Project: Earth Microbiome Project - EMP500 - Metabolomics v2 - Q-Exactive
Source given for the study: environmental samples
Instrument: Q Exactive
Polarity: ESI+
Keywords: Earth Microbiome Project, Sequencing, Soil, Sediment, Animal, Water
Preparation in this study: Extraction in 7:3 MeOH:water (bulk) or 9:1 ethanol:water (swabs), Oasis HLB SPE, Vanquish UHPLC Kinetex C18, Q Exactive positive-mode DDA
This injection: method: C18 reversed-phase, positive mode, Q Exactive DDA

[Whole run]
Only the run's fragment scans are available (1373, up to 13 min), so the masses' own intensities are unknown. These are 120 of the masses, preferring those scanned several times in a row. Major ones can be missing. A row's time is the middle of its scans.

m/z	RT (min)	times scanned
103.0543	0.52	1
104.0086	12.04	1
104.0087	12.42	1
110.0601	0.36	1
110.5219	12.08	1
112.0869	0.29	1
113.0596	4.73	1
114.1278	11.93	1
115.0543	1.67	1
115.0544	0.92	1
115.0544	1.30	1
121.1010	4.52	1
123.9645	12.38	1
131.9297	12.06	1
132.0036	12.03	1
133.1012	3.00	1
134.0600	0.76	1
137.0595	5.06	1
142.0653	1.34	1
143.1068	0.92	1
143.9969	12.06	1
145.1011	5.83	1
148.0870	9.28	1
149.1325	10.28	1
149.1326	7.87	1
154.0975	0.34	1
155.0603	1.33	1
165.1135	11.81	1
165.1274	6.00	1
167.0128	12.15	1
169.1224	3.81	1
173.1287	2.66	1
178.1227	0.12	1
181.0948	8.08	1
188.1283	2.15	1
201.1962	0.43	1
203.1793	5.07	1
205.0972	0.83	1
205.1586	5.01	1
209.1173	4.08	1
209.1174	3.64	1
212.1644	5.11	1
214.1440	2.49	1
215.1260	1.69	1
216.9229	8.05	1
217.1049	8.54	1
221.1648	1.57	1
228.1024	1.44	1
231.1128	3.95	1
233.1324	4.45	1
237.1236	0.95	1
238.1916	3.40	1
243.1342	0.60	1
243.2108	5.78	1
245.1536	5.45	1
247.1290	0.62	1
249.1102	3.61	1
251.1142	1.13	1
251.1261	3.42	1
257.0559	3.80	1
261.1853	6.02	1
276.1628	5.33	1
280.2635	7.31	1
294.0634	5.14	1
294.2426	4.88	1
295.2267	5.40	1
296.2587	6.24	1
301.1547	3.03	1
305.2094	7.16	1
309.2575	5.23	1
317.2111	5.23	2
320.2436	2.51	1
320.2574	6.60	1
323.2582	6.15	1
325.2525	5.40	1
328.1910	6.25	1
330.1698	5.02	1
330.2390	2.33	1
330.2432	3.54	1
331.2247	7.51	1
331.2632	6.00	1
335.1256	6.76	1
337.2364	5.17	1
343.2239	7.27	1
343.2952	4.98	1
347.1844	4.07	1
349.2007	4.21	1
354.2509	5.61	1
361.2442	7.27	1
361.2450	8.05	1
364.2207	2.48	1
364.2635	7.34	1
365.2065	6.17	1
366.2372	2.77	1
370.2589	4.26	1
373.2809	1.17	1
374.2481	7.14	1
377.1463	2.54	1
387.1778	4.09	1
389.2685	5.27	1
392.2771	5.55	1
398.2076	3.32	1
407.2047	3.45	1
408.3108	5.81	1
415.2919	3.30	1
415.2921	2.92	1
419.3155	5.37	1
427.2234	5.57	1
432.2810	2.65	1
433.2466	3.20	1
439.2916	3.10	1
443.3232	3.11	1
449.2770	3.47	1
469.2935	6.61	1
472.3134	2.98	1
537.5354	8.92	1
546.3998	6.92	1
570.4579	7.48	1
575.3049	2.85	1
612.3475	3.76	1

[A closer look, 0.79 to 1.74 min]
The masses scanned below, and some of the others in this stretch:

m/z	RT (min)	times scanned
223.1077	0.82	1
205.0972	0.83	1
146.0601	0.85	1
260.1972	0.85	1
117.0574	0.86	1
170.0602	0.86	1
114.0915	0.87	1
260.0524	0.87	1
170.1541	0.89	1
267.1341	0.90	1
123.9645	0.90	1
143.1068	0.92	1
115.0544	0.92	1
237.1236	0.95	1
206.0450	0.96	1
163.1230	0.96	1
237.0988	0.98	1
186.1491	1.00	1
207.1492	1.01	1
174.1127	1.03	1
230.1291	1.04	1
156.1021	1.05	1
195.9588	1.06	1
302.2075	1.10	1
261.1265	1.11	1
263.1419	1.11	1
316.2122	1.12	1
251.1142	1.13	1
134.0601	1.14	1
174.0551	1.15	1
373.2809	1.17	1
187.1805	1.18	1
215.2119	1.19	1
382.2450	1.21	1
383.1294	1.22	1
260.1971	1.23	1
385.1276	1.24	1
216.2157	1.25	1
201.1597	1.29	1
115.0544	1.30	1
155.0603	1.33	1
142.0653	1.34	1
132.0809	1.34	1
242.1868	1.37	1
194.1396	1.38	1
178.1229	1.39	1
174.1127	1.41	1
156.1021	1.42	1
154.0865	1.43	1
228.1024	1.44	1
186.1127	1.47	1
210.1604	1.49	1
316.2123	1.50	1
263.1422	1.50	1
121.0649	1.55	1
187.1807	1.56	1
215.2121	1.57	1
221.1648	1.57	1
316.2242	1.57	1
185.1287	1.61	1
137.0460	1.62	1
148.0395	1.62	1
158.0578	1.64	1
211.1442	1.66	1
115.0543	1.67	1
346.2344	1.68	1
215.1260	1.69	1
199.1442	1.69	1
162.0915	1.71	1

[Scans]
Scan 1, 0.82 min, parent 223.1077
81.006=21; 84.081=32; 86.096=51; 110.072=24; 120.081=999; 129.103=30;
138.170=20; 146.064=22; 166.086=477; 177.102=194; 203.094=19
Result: Glycyl-phenylalanine, NCC(=O)NC(Cc1ccccc1)C(=O)O or a close isomer (C11H14N2O3, [M+H]+).
Fragment ions:
86.096 = C5H12N+
120.081 = C8H10N+
166.086 = C9H12NO2+ (loss of C2H3NO)
177.102 = C10H13N2O+ (loss of CH2O2)

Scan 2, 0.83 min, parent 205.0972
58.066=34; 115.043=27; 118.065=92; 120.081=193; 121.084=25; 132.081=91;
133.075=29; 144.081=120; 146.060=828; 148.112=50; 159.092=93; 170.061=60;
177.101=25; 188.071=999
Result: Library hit: Tryptophan; C11H12N2O2; [M+H]+; NC(Cc1c[nH]c2ccccc12)C(=O)O. Alternative with the same formula: O=C(O)CNCc1c[nH]c2ccccc12.
Fragment ions:
118.065 = C8H8N+ (loss of C3H5NO2)
132.081 = C9H10N+ (loss of C2H3NO2)
144.081 = C10H10N+ (loss of CH3NO2)
146.060 = C9H8NO+ (loss of C2H5NO)
159.092 = C10H11N2+ (loss of CH2O2)
170.061 = C11H8NO+ (loss of H2O + NH3)
188.071 = C11H10NO2+ (loss of NH3)

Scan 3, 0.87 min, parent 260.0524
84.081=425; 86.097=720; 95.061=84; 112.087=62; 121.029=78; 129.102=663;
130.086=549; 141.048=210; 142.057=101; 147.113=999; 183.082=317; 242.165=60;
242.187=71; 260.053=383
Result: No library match. No formula scored well.

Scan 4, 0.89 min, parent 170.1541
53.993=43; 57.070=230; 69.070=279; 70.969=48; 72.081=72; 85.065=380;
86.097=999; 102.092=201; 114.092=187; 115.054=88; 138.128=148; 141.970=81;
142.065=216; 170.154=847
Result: Ion formula C10H20NO+; adduct and structure open.
Fragment ions:
57.070 = C4H9+
69.070 = C5H9+
72.081 = C4H10N+ (loss of C6H10O)
85.065 = C5H9O+ (loss of C5H11N)
86.097 = C5H12N+ (loss of C5H8O)
102.092 = C5H12NO+ (loss of C5H8)
114.092 = C6H12NO+ (loss of C4H8)
138.128 = C9H16N+ (loss of CH4O)
170.154 = C10H20NO+ (precursor)

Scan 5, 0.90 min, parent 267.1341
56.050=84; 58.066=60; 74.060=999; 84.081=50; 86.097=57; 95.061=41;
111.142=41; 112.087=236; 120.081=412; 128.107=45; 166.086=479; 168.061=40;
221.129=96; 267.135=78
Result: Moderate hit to H-Thr-Phe-OH, CC(O)C(N)C(=O)NC(Cc1ccccc1)C(=O)O; C13H18N2O4 as [M+H]+. The formula is firmer than the structure.
Fragment ions:
56.050 = C3H6N+
58.066 = C3H8N+
74.060 = C3H8NO+
84.081 = C5H10N+
86.097 = C5H12N+
120.081 = C8H10N+
166.086 = C9H12NO2+
221.129 = C12H17N2O2+ (loss of CH2O2)
267.135 = C13H19N2O4+ (precursor)

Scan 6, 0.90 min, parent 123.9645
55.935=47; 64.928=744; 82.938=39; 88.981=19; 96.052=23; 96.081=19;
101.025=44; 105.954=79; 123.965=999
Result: Reads as inorganic or metal-containing ion.

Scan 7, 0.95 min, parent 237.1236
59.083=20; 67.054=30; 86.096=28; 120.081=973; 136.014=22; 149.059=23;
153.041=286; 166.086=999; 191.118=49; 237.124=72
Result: Ion C12H17N2O3+, likely [M+H]+ of C12H16N2O3; structure open.
Fragment ions:
120.081 = C8H10N+
166.086 = C9H12NO2+ (loss of C3H5NO)
191.118 = C11H15N2O+ (loss of CH2O2)
237.124 = C12H17N2O3+ (precursor)
Possible structures for C12H16N2O3 [M+H]+ (probability):
Ala-phe, CC(N)C(=O)NC(Cc1ccccc1)C(=O)O, p=30%
other, p=70%

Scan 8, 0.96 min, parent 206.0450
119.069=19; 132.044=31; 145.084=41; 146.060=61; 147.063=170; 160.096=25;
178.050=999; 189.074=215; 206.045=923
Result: Ion C10H8NO4+, likely [M+H]+ of C10H7NO4; structure open. Likely class: Quinolines and derivatives.
Fragment ions:
178.050 = C9H8NO3+ (loss of CO)
206.045 = C10H8NO4+ (precursor)
Possible structures for C10H7NO4 [M+H]+ (probability):
xanthurenic acid, O=C(O)c1cc(O)c2cccc(O)c2n1, p=38%
6-hydroxykynurenic acid, O=C(O)c1cc(=O)c2cc(O)ccc2[nH]1, p=6%
(8-hydroxy-4-oxo-1H-quinolin-2-yl) formate, O=COc1cc(=O)c2cccc(O)c2[nH]1, p=3%
other, p=53%

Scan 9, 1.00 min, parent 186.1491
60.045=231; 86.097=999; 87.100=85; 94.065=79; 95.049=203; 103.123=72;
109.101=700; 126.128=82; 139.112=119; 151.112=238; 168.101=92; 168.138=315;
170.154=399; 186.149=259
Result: Ion formula C10H20NO2+; adduct and structure open.
Fragment ions:
60.045 = C2H6NO+
86.097 = C5H12N+
94.065 = C6H8N+
95.049 = C6H7O+
109.101 = C8H13+ (loss of C2H7NO2)
126.128 = C8H16N+ (loss of C2H4O2)
139.112 = C9H15O+ (loss of CH5NO)
151.112 = C10H15O+ (loss of H2O + NH3)
168.138 = C10H18NO+ (loss of H2O)
186.149 = C10H20NO2+ (precursor)

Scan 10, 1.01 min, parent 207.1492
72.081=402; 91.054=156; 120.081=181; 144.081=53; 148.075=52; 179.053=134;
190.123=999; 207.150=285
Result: Ion C12H19N2O+, likely [M+H]+ of C12H18N2O; structure open. Likely class: Benzene and substituted derivatives.
Fragment ions:
72.081 = C4H10N+
91.054 = C7H7+
120.081 = C8H10N+ (loss of C4H9NO)
144.081 = C10H10N+
148.075 = C9H10NO+ (loss of C3H9N)
190.123 = C12H16NO+ (loss of NH3)
207.150 = C12H19N2O+ (precursor)
Possible structures for C12H18N2O [M+H]+ (probability):
N-(4-aminobutyl)-2-phenylacetamide, NCCCCNC(=O)Cc1ccccc1 (in silico), p=22%
other, p=78%

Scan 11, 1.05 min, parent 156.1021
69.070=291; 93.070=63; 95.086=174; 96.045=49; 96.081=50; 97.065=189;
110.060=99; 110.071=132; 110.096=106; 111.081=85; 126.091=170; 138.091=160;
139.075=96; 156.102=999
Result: Ion formula C8H14NO2+; adduct and structure open.
Fragment ions:
69.070 = C5H9+ (loss of C3H5NO2)
93.070 = C7H9+ (loss of CH5NO2)
95.086 = C7H11+ (loss of CH3NO2)
96.045 = C5H6NO+ (loss of C3H8O)
96.081 = C6H10N+ (loss of C2H4O2)
97.065 = C6H9O+ (loss of C2H5NO)
110.060 = C6H8NO+ (loss of C2H6O)
110.096 = C7H12N+ (loss of CH2O2)
111.081 = C7H11O+ (loss of CH3NO)
126.091 = C7H12NO+ (loss of CH2O)
138.091 = C8H12NO+ (loss of H2O)
139.075 = C8H11O2+ (loss of NH3)
156.102 = C8H14NO2+ (precursor)

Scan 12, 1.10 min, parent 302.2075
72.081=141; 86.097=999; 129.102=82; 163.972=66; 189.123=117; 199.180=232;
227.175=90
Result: Ion C14H28N3O4+, likely [M+H]+ of C14H27N3O4; structure open.
Fragment ions:
72.081 = C4H10N+
86.097 = C5H12N+
129.102 = C6H13N2O+
189.123 = C8H17N2O3+
199.180 = C11H23N2O+
227.175 = C12H23N2O2+ (loss of C2H5NO2)

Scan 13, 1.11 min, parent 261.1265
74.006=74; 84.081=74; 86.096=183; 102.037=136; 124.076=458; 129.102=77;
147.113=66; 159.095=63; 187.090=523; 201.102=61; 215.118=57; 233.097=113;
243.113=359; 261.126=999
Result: Ion formula probably C11H21N2O3S+.
Fragment ions:
74.006 = C2H4NS+
84.081 = C5H10N+
86.096 = C5H12N+
102.037 = C4H8NS+
124.076 = C7H10NO+
129.102 = C6H13N2O+
147.113 = C6H15N2O2+
159.095 = C7H15N2S+
187.090 = C8H15N2OS+ (loss of C3H6O2)
261.126 = C11H21N2O3S+ (precursor)

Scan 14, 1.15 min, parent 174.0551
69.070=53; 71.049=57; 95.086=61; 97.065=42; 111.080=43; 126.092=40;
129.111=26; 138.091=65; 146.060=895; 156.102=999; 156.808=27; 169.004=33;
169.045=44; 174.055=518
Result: Ion C10H8NO2+, likely [M+H]+ of C10H7NO2; structure open.

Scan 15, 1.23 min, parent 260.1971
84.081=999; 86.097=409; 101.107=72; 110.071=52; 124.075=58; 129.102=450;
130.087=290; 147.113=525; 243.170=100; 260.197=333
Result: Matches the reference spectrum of H-Lys-Leu-OH. Formula C12H25N3O3, ion [M+H]+, structure CC(C)CC(NC(=O)C(N)CCCCN)C(=O)O. Alternative with the same formula: isoleucyl-lysine (CCC(C)C(N)C(=O)NC(CCCCN)C(=O)O).
Fragment ions:
84.081 = C5H10N+
86.097 = C5H12N+
101.107 = C5H13N2+
129.102 = C6H13N2O+
130.087 = C6H12NO2+
147.113 = C6H15N2O2+
243.170 = C12H23N2O3+ (loss of NH3)
260.197 = C12H26N3O3+ (precursor)

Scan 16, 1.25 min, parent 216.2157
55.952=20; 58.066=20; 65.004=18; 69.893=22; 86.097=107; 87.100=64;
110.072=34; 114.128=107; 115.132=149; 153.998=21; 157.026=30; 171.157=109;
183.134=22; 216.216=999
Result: Ion formula probably C12H27N2O+. The selected precursor is its M+1 isotope peak.

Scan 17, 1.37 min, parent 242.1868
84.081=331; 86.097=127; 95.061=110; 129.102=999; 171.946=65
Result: Ion C12H24N3O2+, likely [M+H]+ of C12H23N3O2; structure open.
Fragment ions:
84.081 = C5H10N+
86.097 = C5H12N+
95.061 = C5H7N2+
129.102 = C6H13N2O+

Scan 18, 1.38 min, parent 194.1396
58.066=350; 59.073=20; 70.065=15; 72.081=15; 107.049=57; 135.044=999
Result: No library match. No formula scored well. By mass alone: 58.066 C3H8N+.

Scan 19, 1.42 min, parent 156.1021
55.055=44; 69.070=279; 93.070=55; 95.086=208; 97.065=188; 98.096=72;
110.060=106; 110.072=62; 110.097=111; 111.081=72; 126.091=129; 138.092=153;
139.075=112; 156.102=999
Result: Ion formula C8H14NO2+; adduct and structure open.
Fragment ions:
55.055 = C4H7+
69.070 = C5H9+ (loss of C3H5NO2)
93.070 = C7H9+ (loss of CH5NO2)
95.086 = C7H11+ (loss of CH3NO2)
97.065 = C6H9O+ (loss of C2H5NO)
98.096 = C6H12N+ (loss of C2H2O2)
110.060 = C6H8NO+ (loss of C2H6O)
110.097 = C7H12N+ (loss of CH2O2)
111.081 = C7H11O+ (loss of CH3NO)
126.091 = C7H12NO+ (loss of CH2O)
138.092 = C8H12NO+ (loss of H2O)
139.075 = C8H11O2+ (loss of NH3)
156.102 = C8H14NO2+ (precursor)

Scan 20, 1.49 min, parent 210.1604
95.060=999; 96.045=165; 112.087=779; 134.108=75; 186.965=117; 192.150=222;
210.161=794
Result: Ion C11H20N3O+, likely [M+H]+ of C11H19N3O; structure open. Likely class: Fatty Acyls.
Fragment ions:
95.060 = C5H7N2+
96.045 = C5H6NO+
112.087 = C5H10N3+ (loss of C6H10O)
192.150 = C11H18N3+ (loss of H2O)
210.161 = C11H20N3O+ (precursor)

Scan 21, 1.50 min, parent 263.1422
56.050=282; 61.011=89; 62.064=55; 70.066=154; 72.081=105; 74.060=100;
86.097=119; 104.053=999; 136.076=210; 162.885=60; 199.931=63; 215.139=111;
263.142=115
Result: Ion C11H23N2O3S+, likely [M+H]+ of C11H22N2O3S; structure open.
Fragment ions:
56.050 = C3H6N+
61.011 = C2H5S+
70.066 = C4H8N+
72.081 = C4H10N+
74.060 = C3H8NO+
86.097 = C5H12N+
104.053 = C4H10NS+
136.076 = C8H10NO+
215.139 = C10H19N2O3+ (loss of CH4S)
263.142 = C11H23N2O3S+ (precursor)

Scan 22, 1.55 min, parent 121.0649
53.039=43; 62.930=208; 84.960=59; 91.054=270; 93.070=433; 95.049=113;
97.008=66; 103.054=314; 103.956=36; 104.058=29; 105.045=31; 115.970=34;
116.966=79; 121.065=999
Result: Ion formula C8H9O+; adduct and structure open.
Fragment ions:
53.039 = C4H5+ (loss of C4H4O)
91.054 = C7H7+ (loss of CH2O)
93.070 = C7H9+ (loss of CO)
95.049 = C6H7O+ (loss of C2H2)
103.054 = C8H7+ (loss of H2O)
121.065 = C8H9O+ (precursor)

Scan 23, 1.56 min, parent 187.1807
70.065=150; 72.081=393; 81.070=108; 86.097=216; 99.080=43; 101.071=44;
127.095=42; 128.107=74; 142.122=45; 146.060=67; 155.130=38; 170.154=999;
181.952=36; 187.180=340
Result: Level 3: C10H22N2O | [M+H]+ | putrescine-C6:0 or isomer | CCCCCC(=O)NCCCCN.
Fragment ions:
72.081 = C4H10N+
81.070 = C6H9+
99.080 = C6H11O+ (loss of C4H12N2)
128.107 = C7H14NO+ (loss of C3H9N)
170.154 = C10H20NO+ (loss of NH3)
187.180 = C10H23N2O+ (precursor)

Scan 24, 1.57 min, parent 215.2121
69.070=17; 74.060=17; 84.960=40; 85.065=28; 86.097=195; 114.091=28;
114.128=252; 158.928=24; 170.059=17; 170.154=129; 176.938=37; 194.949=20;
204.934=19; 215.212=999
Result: Ion C12H27N2O+, likely [M+H]+ of C12H26N2O; structure open.
Fragment ions:
69.070 = C5H9+
74.060 = C3H8NO+
85.065 = C5H9O+
86.097 = C5H12N+
114.091 = C6H12NO+
114.128 = C7H16N+
170.154 = C10H20NO+ (loss of C2H7N)
215.212 = C12H27N2O+ (precursor)

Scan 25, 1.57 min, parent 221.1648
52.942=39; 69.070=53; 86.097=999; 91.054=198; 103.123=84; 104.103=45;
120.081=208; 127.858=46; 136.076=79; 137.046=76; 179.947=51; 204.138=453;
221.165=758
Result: Ion C13H21N2O+, likely [M+H]+ of C13H20N2O; structure open.
Fragment ions:
69.070 = C5H9+
86.097 = C5H12N+
91.054 = C7H7+
103.123 = C5H15N2+
120.081 = C8H10N+
136.076 = C8H10NO+ (loss of C5H11N)
204.138 = C13H18NO+ (loss of NH3)
221.165 = C13H21N2O+ (precursor)
Possible structures for C13H20N2O [M+H]+ (probability):
N-(5-aminopentyl)-2-phenylacetamide, NCCCCCNC(=O)Cc1ccccc1 (in silico), p=23%
other, p=77%

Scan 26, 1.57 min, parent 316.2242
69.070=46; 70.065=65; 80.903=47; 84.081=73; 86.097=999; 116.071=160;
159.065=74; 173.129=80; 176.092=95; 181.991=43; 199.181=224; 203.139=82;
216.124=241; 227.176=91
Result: Ion C15H30N3O4+, likely [M+H]+ of C15H29N3O4; structure open.
Fragment ions:
69.070 = C5H9+
70.065 = C4H8N+
84.081 = C5H10N+
86.097 = C5H12N+
116.071 = C5H10NO2+
159.065 = C7H11O4+
173.129 = C8H17N2O2+
176.092 = C7H14NO4+
199.181 = C11H23N2O+
203.139 = C9H19N2O3+
216.124 = C10H18NO4+
227.176 = C12H23N2O2+ (loss of C3H7NO2)
Possible structures for C15H29N3O4 [M+H]+ (probability):
Ile-Ile-Ala, CCC(C)C(N)C(=O)NC(C(=O)NC(C)C(=O)O)C(C)CC, p=8%
Leu-Leu-Ala, CC(C)CC(N)C(=O)NC(CC(C)C)C(=O)NC(C)C(=O)O, p=6%
Ile-Leu-Ala, CCC(C)C(N)C(=O)NC(CC(C)C)C(=O)NC(C)C(=O)O, p=6%
Leu-Ile-Ala, CCC(C)C(NC(=O)C(N)CC(C)C)C(=O)NC(C)C(=O)O, p=5%
other, p=75%

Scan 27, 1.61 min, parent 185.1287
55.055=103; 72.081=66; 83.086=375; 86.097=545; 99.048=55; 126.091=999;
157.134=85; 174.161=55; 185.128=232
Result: Ion formula C9H17N2O2+; adduct and structure open. A better scan would help confirm this.
Fragment ions:
55.055 = C4H7+
72.081 = C4H10N+
83.086 = C6H11+
86.097 = C5H12N+ (loss of C4H5NO2)
126.091 = C7H12NO+ (loss of C2H5NO)
157.134 = C8H17N2O+ (loss of CO)
185.128 = C9H17N2O2+ (precursor)

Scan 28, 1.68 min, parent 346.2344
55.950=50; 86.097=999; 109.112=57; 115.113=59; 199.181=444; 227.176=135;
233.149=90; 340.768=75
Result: Ion C16H32N3O5+, likely [M+H]+ of C16H31N3O5; structure open.
Fragment ions:
86.097 = C5H12N+
199.181 = C11H23N2O+
227.176 = C12H23N2O2+
233.149 = C10H21N2O4+

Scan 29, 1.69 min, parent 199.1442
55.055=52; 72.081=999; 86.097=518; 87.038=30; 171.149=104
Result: Ion formula C10H19N2O2+; adduct and structure open.
Fragment ions:
55.055 = C4H7+
72.081 = C4H10N+
86.097 = C5H12N+
171.149 = C9H19N2O+ (loss of CO)
Possible structures for C10H18N2O2 [M+H]+ (probability):
3,6-Diisopropylpiperazine-2,5-dione, CC(C)C1NC(=O)C(C(C)C)NC1=O, p=22%
3-propan-2-yl-6-propylpiperazine-2,5-dione, CCCC1NC(=O)C(C(C)C)NC1=O, p=14%
other, p=64%

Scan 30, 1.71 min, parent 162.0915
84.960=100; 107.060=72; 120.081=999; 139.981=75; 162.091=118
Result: Ion C10H12NO+, likely [M+H]+ of C10H11NO; structure open.
Fragment ions:
120.081 = C8H10N+ (loss of C2H2O)
162.091 = C10H12NO+ (precursor)

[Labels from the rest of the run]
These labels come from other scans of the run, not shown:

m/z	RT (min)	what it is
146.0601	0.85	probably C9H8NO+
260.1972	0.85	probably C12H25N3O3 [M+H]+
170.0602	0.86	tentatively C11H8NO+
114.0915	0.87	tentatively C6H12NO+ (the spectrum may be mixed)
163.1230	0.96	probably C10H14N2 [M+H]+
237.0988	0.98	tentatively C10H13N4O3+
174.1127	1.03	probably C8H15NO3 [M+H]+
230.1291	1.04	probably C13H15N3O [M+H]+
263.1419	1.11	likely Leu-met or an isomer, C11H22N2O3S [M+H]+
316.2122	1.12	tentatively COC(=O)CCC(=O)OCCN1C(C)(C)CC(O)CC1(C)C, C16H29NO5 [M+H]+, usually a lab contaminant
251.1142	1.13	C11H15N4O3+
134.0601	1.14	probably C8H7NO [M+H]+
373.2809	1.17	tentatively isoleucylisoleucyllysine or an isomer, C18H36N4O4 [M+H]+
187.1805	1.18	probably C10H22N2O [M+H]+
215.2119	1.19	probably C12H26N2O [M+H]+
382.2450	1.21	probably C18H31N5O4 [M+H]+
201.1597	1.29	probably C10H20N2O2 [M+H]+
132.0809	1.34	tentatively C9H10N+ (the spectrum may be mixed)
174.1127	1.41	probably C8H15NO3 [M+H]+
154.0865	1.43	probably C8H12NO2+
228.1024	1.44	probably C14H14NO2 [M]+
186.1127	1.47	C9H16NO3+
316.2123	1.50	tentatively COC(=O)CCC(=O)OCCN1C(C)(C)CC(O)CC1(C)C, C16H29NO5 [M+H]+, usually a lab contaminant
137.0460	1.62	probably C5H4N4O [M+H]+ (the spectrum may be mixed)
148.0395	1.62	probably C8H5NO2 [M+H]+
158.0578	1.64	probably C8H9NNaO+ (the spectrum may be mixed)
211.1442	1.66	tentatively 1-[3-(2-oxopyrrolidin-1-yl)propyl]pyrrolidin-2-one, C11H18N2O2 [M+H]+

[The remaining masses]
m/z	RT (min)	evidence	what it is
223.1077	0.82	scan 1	Glycyl-phenylalanine or an isomer, C11H14N2O3 [M+H]+
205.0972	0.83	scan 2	putatively Tryptophan or an isomer, C11H12N2O2 [M+H]+
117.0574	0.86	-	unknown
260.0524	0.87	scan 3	unknown
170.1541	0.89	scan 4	C10H20NO+
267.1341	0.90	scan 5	tentatively H-Thr-Phe-OH or an isomer, C13H18N2O4 [M+H]+
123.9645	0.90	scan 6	probably an inorganic or metal-containing ion
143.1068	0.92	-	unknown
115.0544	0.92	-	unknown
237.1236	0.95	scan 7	probably C12H16N2O3 [M+H]+
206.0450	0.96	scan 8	probably C10H7NO4 [M+H]+
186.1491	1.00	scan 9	C10H20NO2+
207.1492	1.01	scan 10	probably C12H18N2O [M+H]+
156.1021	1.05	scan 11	C8H14NO2+
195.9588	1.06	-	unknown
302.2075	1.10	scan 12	probably C14H27N3O4 [M+H]+
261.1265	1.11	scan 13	tentatively C11H21N2O3S+
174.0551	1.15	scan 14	probably C10H7NO2 [M+H]+
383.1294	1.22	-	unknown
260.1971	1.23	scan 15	putatively H-Lys-Leu-OH or an isomer, C12H25N3O3 [M+H]+
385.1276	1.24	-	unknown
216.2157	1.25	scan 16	perhaps an isotope peak of C12H27N2O+
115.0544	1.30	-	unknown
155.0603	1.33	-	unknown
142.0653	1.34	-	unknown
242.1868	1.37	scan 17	probably C12H23N3O2 [M+H]+
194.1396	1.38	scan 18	unknown
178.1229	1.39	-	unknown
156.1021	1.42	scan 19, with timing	probably [M+H-H2O]+ of the molecule that gives 174.1127 (C8H15NO3)
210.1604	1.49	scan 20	probably C11H19N3O [M+H]+
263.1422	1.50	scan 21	probably C11H22N2O3S [M+H]+
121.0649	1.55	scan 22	C8H9O+
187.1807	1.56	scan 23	tentatively putrescine-C6:0 or an isomer, C10H22N2O [M+H]+
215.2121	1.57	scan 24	probably C12H26N2O [M+H]+
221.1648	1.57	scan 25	probably C13H20N2O [M+H]+
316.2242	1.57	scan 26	probably C15H29N3O4 [M+H]+
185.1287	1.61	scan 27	probably C9H17N2O2+
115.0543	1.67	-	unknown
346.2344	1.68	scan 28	probably C16H31N3O5 [M+H]+
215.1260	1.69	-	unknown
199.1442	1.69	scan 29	C10H19N2O2+
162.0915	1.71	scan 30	probably C10H11NO [M+H]+

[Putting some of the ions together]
- At 1.41 min, 2 masses probably come from one molecule, C8H15NO3: 174.1127 [M+H]+ and 156.1021 [M+H-H2O]+.